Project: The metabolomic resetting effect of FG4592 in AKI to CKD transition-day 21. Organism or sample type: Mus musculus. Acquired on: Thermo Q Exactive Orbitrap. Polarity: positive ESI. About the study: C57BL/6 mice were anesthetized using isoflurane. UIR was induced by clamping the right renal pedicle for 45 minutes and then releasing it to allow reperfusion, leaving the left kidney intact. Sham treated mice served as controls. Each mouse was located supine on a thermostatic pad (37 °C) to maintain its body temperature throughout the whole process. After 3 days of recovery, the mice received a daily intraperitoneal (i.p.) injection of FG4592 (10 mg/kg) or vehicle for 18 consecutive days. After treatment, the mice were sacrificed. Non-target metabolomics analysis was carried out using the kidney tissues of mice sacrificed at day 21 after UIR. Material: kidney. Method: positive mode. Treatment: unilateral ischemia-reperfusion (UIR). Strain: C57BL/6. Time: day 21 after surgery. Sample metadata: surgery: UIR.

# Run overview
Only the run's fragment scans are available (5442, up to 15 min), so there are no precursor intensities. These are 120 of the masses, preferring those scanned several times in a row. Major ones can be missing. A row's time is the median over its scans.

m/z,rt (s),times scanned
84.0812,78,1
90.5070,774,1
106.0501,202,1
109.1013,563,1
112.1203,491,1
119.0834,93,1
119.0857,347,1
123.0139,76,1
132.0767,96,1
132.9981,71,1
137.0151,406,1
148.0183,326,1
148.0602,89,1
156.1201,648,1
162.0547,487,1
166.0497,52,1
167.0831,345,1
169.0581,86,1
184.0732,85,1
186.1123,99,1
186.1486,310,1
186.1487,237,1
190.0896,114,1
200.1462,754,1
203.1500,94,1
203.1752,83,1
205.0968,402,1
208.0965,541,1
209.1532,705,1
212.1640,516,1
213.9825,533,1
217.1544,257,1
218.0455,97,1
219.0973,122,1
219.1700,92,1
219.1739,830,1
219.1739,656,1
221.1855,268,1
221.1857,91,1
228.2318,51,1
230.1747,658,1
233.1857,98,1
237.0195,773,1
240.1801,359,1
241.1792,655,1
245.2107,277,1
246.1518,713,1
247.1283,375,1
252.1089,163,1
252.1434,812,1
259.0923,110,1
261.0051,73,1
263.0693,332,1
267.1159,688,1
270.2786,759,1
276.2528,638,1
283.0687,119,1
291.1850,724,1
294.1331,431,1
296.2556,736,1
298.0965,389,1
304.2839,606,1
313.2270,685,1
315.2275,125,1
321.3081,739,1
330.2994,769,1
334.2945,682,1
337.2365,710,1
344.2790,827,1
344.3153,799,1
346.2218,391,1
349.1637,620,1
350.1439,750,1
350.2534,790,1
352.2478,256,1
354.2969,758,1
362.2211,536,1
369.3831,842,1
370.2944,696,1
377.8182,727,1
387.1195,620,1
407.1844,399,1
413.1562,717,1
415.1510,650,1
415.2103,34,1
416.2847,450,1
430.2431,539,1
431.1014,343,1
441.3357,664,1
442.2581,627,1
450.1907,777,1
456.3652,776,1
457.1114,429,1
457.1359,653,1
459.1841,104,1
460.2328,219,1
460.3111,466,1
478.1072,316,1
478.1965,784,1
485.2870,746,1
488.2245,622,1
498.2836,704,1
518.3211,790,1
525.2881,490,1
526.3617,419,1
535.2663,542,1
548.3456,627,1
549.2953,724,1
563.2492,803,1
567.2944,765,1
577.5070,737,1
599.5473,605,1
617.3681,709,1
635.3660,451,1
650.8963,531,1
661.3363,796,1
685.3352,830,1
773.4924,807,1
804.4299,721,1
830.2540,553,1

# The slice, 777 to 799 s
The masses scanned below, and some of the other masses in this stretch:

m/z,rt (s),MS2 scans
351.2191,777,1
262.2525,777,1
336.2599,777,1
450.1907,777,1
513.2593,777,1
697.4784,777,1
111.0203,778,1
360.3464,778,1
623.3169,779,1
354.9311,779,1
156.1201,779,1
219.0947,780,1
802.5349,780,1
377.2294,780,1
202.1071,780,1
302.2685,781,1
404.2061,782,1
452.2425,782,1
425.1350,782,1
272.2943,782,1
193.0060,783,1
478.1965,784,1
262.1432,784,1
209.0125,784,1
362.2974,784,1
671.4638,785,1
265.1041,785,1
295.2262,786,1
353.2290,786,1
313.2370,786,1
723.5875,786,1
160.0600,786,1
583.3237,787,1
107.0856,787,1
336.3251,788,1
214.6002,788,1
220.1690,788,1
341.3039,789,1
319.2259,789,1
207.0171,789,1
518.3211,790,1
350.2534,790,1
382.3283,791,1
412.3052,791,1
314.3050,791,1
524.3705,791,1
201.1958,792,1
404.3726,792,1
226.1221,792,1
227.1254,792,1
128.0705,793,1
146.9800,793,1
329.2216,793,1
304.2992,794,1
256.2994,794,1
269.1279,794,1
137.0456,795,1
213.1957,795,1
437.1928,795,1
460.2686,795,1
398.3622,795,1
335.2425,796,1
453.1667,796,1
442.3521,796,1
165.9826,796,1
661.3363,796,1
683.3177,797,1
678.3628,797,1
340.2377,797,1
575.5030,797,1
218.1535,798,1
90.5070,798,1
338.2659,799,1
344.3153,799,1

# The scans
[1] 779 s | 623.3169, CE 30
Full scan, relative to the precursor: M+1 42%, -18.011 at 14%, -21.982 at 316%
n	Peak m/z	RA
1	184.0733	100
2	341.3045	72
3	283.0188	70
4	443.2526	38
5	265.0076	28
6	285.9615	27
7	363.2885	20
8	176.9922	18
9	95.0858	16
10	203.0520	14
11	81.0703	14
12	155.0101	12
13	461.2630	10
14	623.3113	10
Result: Fragments with one fitting formula: 95.0858 C7H11+, 81.0703 C6H9+.

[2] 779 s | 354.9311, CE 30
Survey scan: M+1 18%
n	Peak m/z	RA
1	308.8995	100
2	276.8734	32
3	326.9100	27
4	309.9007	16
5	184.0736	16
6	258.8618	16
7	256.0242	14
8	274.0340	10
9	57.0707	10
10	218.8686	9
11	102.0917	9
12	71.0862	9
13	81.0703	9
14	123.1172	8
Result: Reads as inorganic or metal-containing ion.

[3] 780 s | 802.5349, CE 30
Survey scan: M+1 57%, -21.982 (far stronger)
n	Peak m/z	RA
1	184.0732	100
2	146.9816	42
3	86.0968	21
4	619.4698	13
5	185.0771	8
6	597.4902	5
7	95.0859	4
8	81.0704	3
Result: Best ion formula, uncertain: C44H78NNaO8P+. Class: Glycerophospholipids.
Peak assignments:
597.4902 C39H65O4+
146.9816 C2H5NaO4P+
86.0968 C5H12N+

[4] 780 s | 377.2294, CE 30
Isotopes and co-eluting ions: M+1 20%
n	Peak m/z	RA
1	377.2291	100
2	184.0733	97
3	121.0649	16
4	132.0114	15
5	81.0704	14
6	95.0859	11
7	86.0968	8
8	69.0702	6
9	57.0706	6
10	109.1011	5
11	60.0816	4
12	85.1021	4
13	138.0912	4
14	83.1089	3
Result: Fragments with one fitting formula: 121.0649 C8H9O+, 109.1011 C8H13+, 95.0859 C7H11+, 86.0968 C5H12N+, 81.0704 C6H9+, 69.0702 C5H9+.

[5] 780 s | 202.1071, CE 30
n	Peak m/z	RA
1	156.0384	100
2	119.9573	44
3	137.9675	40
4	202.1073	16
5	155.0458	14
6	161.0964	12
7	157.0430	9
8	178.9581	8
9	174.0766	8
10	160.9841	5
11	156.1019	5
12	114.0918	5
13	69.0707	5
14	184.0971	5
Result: Best ion formula, uncertain: C9H16NO4+. Much of the strong signal is not assigned to this ion. The spectrum may be mixed.

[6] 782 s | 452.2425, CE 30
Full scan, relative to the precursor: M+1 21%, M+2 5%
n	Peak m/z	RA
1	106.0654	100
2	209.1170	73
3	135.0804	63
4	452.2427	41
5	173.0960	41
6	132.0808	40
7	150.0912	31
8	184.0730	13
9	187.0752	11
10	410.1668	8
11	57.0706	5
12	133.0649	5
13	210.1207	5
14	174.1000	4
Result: Fragments with one fitting formula: 173.0960 C12H13O+, 150.0912 C9H12NO+, 135.0804 C9H11O+, 132.0808 C9H10N+, 106.0654 C7H8N+. Ranked ion formulas (unconfirmed): C19H38N3O7S+ 0.39.

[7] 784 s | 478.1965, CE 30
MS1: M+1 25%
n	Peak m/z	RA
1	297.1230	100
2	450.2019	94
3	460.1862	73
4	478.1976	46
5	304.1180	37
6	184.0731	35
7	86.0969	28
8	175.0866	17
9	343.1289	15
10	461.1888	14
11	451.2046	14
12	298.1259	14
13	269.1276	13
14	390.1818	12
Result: Fragments with one fitting formula: 86.0969 C5H12N+. Ranked ion formulas (unconfirmed): C22H34NNaO7P+ 0.20.

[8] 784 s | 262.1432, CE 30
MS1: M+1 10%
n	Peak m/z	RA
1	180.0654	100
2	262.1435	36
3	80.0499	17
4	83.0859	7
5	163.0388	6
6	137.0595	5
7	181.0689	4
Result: Best ion formula, uncertain: C15H20NO3+.
Peak assignments:
262.1435 precursor
180.0654 C9H10NO3+ (C6H10 lost)
163.0388 C9H7O3+ (C6H13N lost)
137.0595 C8H9O2+ (C7H11NO lost)
83.0859 C6H11+ (C9H9NO3 lost)
80.0499 C5H6N+ (C10H14O3 lost)

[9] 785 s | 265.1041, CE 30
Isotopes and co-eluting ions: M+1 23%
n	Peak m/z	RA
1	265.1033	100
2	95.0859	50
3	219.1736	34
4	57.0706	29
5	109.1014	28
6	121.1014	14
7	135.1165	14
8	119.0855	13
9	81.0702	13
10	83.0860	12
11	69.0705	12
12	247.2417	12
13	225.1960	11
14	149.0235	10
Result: Fragments with one fitting formula: 121.1014 C9H13+, 119.0855 C9H11+, 109.1014 C8H13+, 95.0859 C7H11+, 83.0860 C6H11+, 81.0702 C6H9+, 69.0705 C5H9+.

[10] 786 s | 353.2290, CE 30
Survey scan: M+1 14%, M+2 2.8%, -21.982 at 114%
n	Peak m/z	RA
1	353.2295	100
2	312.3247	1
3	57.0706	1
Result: Composition C18H34NaO5+; not identified further. Another ion of the same compound would help confirm this.

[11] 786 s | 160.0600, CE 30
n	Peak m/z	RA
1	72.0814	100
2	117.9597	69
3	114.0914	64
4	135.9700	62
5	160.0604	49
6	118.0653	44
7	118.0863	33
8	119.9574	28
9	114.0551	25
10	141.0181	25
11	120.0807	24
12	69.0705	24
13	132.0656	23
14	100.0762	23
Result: Best ion formula, uncertain: C6H10NO4+. Much of the strong signal is not assigned to this ion. The spectrum may be mixed.

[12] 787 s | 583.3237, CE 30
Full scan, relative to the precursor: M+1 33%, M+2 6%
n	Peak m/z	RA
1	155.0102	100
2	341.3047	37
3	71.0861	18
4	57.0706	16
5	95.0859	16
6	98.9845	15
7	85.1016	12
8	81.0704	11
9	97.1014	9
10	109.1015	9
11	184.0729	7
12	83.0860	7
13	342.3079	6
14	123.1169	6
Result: Probably LPI 18:0, C27H53O12P, as [M+H-H2O]+.
Peak assignments:
341.3047 C21H41O3+
155.0102 C3H8O5P+
123.1169 C9H15+
109.1015 C8H13+
98.9845 H4O4P+
97.1014 C7H13+
95.0859 C7H11+
85.1016 C6H13+
83.0860 C6H11+
81.0704 C6H9+
71.0861 C5H11+
57.0706 C4H9+

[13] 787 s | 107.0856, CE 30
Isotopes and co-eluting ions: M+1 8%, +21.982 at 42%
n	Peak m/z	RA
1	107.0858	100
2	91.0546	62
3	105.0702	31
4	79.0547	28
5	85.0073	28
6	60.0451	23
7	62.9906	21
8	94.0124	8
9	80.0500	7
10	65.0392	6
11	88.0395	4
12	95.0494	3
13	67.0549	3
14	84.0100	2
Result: Composition C8H11+; not identified further.

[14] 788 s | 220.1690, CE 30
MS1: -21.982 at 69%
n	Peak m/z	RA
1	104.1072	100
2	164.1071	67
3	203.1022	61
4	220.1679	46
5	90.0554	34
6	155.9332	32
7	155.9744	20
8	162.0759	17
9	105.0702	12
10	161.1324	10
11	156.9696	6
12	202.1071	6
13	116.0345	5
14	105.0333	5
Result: Losses from the precursor: C4H8 to 164.1071. Fragments with one fitting formula: 164.1071 C10H14NO+, 161.1324 C12H17+, 105.0702 C8H9+, 105.0333 C7H5O+, 104.1072 C5H14NO+. Commonly read as 104.1072 (choline), though other structures fit.

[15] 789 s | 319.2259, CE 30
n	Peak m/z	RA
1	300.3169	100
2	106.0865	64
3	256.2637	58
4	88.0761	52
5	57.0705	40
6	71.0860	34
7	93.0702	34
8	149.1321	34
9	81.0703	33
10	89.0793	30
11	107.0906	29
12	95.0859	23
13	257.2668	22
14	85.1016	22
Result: Fragments with one fitting formula: 106.0865 C4H12NO2+, 95.0859 C7H11+, 93.0702 C7H9+, 88.0761 C4H10NO+, 85.1016 C6H13+, 81.0703 C6H9+, 71.0860 C5H11+, 57.0705 C4H9+. The spectrum may be mixed.

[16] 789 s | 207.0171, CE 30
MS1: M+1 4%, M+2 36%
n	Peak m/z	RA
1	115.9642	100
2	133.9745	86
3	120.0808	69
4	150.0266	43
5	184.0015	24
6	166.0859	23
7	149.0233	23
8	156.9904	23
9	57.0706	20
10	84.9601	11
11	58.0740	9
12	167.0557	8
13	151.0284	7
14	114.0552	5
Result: Fragments with one fitting formula: 149.0233 C8H5O3+, 114.0552 C5H8NO2+. Commonly read as 149.0233 (phthalate), though other structures fit.

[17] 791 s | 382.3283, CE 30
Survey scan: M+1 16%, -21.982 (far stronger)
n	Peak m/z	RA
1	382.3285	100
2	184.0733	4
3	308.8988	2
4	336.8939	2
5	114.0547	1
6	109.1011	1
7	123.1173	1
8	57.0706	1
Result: Fragments with one fitting formula: 123.1173 C9H15+, 114.0547 C5H8NO2+, 109.1011 C8H13+.

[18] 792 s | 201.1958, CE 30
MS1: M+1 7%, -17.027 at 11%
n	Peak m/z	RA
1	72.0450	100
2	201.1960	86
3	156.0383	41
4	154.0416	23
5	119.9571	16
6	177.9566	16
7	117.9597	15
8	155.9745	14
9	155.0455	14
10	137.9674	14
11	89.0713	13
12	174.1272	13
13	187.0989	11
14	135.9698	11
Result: Ion C11H25N2O+, likely [M+H]+ of C11H24N2O; structure open.

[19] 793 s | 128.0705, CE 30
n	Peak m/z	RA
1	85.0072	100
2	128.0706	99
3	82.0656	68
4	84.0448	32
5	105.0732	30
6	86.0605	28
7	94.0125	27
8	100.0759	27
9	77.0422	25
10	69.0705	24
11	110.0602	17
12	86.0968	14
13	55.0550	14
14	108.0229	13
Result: Composition C6H10NO2+; not identified further.

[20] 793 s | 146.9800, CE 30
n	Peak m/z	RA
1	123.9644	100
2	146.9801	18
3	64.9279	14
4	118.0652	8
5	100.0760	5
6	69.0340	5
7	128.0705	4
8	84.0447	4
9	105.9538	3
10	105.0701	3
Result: Reads as inorganic or metal-containing ion.

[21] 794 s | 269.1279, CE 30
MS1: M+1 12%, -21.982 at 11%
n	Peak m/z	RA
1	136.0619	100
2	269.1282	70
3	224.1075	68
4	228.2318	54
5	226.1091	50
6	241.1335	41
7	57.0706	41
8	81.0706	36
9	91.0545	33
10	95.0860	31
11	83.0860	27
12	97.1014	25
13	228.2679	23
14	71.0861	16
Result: Ion C16H17N2O2+, likely [M+H]+ of C16H16N2O2; structure open. A better scan would help confirm this.
Peak assignments:
269.1282 precursor
241.1335 C15H17N2O+ (CO lost)
224.1075 C15H14NO+ (CH3NO lost)
95.0860 C7H11+ (C9H6N2O2 lost)
91.0545 C7H7+ (C9H10N2O2 lost)
83.0860 C6H11+ (C10H6N2O2 lost)
81.0706 C6H9+ (C10H8N2O2 lost)
71.0861 C5H11+ (C11H6N2O2 lost)
57.0706 C4H9+

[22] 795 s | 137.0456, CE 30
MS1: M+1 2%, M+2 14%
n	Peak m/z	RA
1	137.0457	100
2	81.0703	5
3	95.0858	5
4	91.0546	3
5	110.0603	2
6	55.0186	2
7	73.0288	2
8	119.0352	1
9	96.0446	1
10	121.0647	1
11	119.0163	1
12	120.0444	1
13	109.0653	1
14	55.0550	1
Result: Composition C5H5N4O+; not identified further.

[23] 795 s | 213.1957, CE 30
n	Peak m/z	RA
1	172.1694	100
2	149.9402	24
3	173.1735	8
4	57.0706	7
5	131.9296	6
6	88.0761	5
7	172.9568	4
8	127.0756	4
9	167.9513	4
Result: Best ion formula, uncertain: C12H25N2O+. Another ion of the same compound would help confirm this. The spectrum may be mixed.
Peak assignments:
172.1694 C10H22NO+ (C2H3N lost)
88.0761 C4H10NO+ (C8H15N lost)
57.0706 C4H9+ (C8H16N2O lost)

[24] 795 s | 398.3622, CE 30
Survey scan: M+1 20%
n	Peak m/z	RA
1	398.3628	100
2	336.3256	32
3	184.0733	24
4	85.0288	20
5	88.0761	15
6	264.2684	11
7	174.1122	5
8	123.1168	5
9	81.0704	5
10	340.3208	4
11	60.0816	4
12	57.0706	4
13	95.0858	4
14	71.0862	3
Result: Fragments with one fitting formula: 123.1168 C9H15+, 95.0858 C7H11+, 88.0761 C4H10NO+, 85.0288 C4H5O2+, 81.0704 C6H9+, 71.0862 C5H11+. Commonly read as 85.0288 (the acylcarnitine marker), though other structures fit.

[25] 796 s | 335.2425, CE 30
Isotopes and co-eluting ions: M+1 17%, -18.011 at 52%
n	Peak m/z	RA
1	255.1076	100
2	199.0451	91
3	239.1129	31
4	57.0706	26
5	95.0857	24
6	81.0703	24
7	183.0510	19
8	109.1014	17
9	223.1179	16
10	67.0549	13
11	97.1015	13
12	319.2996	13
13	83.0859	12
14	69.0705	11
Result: Fragments with one fitting formula: 109.1014 C8H13+, 97.1015 C7H13+, 95.0857 C7H11+, 83.0859 C6H11+, 81.0703 C6H9+, 69.0705 C5H9+, 67.0549 C5H7+.

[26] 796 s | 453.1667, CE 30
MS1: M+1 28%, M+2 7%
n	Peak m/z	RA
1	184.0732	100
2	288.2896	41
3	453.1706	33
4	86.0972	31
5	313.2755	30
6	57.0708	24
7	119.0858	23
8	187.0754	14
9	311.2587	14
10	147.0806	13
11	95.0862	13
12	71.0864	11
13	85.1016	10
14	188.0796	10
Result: Fragments with one fitting formula: 119.0858 C9H11+, 95.0862 C7H11+, 85.1016 C6H13+.

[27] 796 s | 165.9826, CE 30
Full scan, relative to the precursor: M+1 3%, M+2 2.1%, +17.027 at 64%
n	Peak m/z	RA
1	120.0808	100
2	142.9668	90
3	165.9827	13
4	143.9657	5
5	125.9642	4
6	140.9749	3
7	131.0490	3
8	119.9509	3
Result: Likely chromium adduct ion: CrC4H6N2O2+.

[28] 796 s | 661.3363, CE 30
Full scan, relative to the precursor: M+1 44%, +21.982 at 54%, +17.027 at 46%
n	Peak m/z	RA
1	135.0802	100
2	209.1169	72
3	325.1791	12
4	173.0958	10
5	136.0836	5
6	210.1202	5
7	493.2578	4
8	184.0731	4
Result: Tentatively CC(C)(c1ccc(OCC(O)CO)cc1)c1ccc(OCC(O)COc2ccc(C(C)(C)c3ccc(OCC(O)CO)cc3)cc2)cc1 (C39H48O9, [M+H]+).
Peak assignments:
209.1169 C12H17O3+
173.0958 C12H13O+
135.0802 C9H11O+
Structure candidates for C39H48O9 [M+H]+, most likely first:
CC(C)(c1ccc(OCC(O)CO)cc1)c1ccc(OCC(O)COc2ccc(C(C)(C)c3ccc(OCC(O)CO)cc3)cc2)cc1: 0.66
COC(O)COc1ccc(C(C)(C)c2ccc(OCC(O)COc3ccc(C(C)(C)c4ccc(OCC(O)OC)cc4)cc3)cc2)cc1: 0.11
other: 0.23

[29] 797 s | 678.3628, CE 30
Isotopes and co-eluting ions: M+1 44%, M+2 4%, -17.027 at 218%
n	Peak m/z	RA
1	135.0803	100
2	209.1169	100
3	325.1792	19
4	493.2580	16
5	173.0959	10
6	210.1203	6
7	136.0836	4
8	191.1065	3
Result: Appears at about the same time as scan 28, and the two masses fit one molecule, C39H48O9, as [M+H]+ there and [M+NH4]+ here. Tentatively CC(C)(c1ccc(OCC(O)CO)cc1)c1ccc(OCC(O)COc2ccc(C(C)(C)c3ccc(OCC(O)CO)cc3)cc2)cc1 (C39H48O9, [M+NH4]+). Class: Benzene and substituted derivatives.
Peak assignments:
493.2580 C30H37O6+ (C9H15NO3 lost)
209.1169 C12H17O3+
173.0959 C12H13O+
135.0803 C9H11O+
Structure candidates for C39H48O9 [M+NH4]+, most likely first:
CC(C)(c1ccc(OCC(O)CO)cc1)c1ccc(OCC(O)COc2ccc(C(C)(C)c3ccc(OCC(O)CO)cc3)cc2)cc1: 0.56
COC(O)COc1ccc(C(C)(C)c2ccc(OCC(O)COc3ccc(C(C)(C)c4ccc(OCC(O)OC)cc4)cc3)cc2)cc1: 0.09
other: 0.35

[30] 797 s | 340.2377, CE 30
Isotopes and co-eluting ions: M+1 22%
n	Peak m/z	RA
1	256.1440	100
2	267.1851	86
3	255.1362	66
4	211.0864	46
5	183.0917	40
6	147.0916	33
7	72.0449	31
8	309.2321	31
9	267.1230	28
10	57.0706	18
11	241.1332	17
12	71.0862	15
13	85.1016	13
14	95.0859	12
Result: Best ion formula, uncertain: C21H30N3O+.
Peak assignments:
255.1362 C15H17N3O+•
241.1332 C15H17N2O+ (C6H13N lost)
211.0864 C13H11N2O+ (C8H19N lost)
183.0917 C12H11N2+ (C9H19NO lost)
147.0916 C9H11N2+ (C12H19NO lost)
95.0859 C7H11+
85.1016 C6H13+
72.0449 C3H6NO+
71.0862 C5H11+
57.0706 C4H9+

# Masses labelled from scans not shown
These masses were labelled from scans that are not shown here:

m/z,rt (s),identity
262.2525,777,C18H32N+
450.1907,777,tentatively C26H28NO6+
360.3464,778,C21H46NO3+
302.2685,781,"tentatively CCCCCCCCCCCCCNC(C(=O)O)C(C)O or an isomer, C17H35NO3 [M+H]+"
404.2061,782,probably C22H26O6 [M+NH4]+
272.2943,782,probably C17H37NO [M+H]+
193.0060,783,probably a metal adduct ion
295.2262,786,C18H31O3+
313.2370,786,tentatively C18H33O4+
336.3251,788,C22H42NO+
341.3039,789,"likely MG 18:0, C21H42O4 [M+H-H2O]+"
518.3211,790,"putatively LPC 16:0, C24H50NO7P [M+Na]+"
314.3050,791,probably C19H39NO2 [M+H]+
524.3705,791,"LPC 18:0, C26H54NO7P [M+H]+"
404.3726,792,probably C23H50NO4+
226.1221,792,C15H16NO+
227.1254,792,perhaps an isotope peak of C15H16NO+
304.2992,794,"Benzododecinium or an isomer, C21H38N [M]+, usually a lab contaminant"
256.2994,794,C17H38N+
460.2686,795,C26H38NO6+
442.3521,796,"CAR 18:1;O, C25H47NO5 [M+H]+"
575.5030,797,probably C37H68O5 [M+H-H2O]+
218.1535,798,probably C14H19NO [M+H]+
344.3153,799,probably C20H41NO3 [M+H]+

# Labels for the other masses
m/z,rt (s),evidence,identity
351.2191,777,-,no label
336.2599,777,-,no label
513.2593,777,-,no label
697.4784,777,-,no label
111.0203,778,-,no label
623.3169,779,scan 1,no label
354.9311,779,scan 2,probably an inorganic or metal-containing ion
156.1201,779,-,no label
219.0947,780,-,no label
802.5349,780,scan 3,tentatively C44H78NNaO8P+
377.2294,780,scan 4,no label
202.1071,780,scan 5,tentatively C9H16NO4+ (the spectrum may be mixed)
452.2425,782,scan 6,no label
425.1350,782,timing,probably [M+K]+ of the molecule that gives 404.2061 (C22H26O6)
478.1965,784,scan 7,no label
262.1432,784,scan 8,tentatively C15H20NO3+
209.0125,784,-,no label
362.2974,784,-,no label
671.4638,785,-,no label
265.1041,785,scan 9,no label
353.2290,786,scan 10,probably C18H34NaO5+
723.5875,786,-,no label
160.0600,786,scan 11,tentatively C6H10NO4+ (the spectrum may be mixed)
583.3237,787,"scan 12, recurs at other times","likely LPI 18:0, C27H53O12P [M+H-H2O]+ (perhaps background, or a peak's tail)"
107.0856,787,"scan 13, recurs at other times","probably C8H11+ (perhaps background, or a peak's tail)"
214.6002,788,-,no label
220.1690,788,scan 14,no label
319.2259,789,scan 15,no label
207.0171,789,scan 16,no label
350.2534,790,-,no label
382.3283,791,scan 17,no label
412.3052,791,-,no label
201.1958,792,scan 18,probably C11H24N2O [M+H]+
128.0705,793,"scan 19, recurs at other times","probably C6H10NO2+ (perhaps background, or a peak's tail)"
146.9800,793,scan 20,probably an inorganic or metal-containing ion
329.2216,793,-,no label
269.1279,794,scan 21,probably C16H16N2O2 [M+H]+
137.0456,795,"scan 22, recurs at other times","probably C5H5N4O+ (perhaps background, or a peak's tail)"
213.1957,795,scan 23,tentatively C12H25N2O+ (the spectrum may be mixed)
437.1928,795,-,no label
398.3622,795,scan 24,no label
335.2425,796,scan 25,no label
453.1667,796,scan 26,no label
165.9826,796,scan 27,probably a chromium adduct ion
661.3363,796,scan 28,"tentatively CC(C)(c1ccc(OCC(O)CO)cc1)c1ccc(OCC(O)COc2ccc(C(C)(C)c3ccc(OCC(O)CO)cc3)cc2)cc1, C39H48O9 [M+H]+, usually a lab contaminant"
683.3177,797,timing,"probably [M+Na]+ of the molecule that gives 661.3363 (C39H48O9), usually a lab contaminant"
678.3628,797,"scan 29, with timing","probably [M+NH4]+ of the molecule that gives 661.3363 (C39H48O9), usually a lab contaminant"
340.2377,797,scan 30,tentatively C21H30N3O+
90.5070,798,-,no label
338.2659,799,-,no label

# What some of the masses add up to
- At 782 s, 2 masses probably come from one molecule, C22H26O6: 404.2061 [M+NH4]+ and 425.1350 [M+K]+.
- At 796 s, 3 masses probably come from one molecule, tentatively CC(C)(c1ccc(OCC(O)CO)cc1)c1ccc(OCC(O)COc2ccc(C(C)(C)c3ccc(OCC(O)CO)cc3)cc2)cc1 (C39H48O9), usually a lab contaminant: 661.3363 [M+H]+, 683.3177 [M+Na]+ and 678.3628 [M+NH4]+.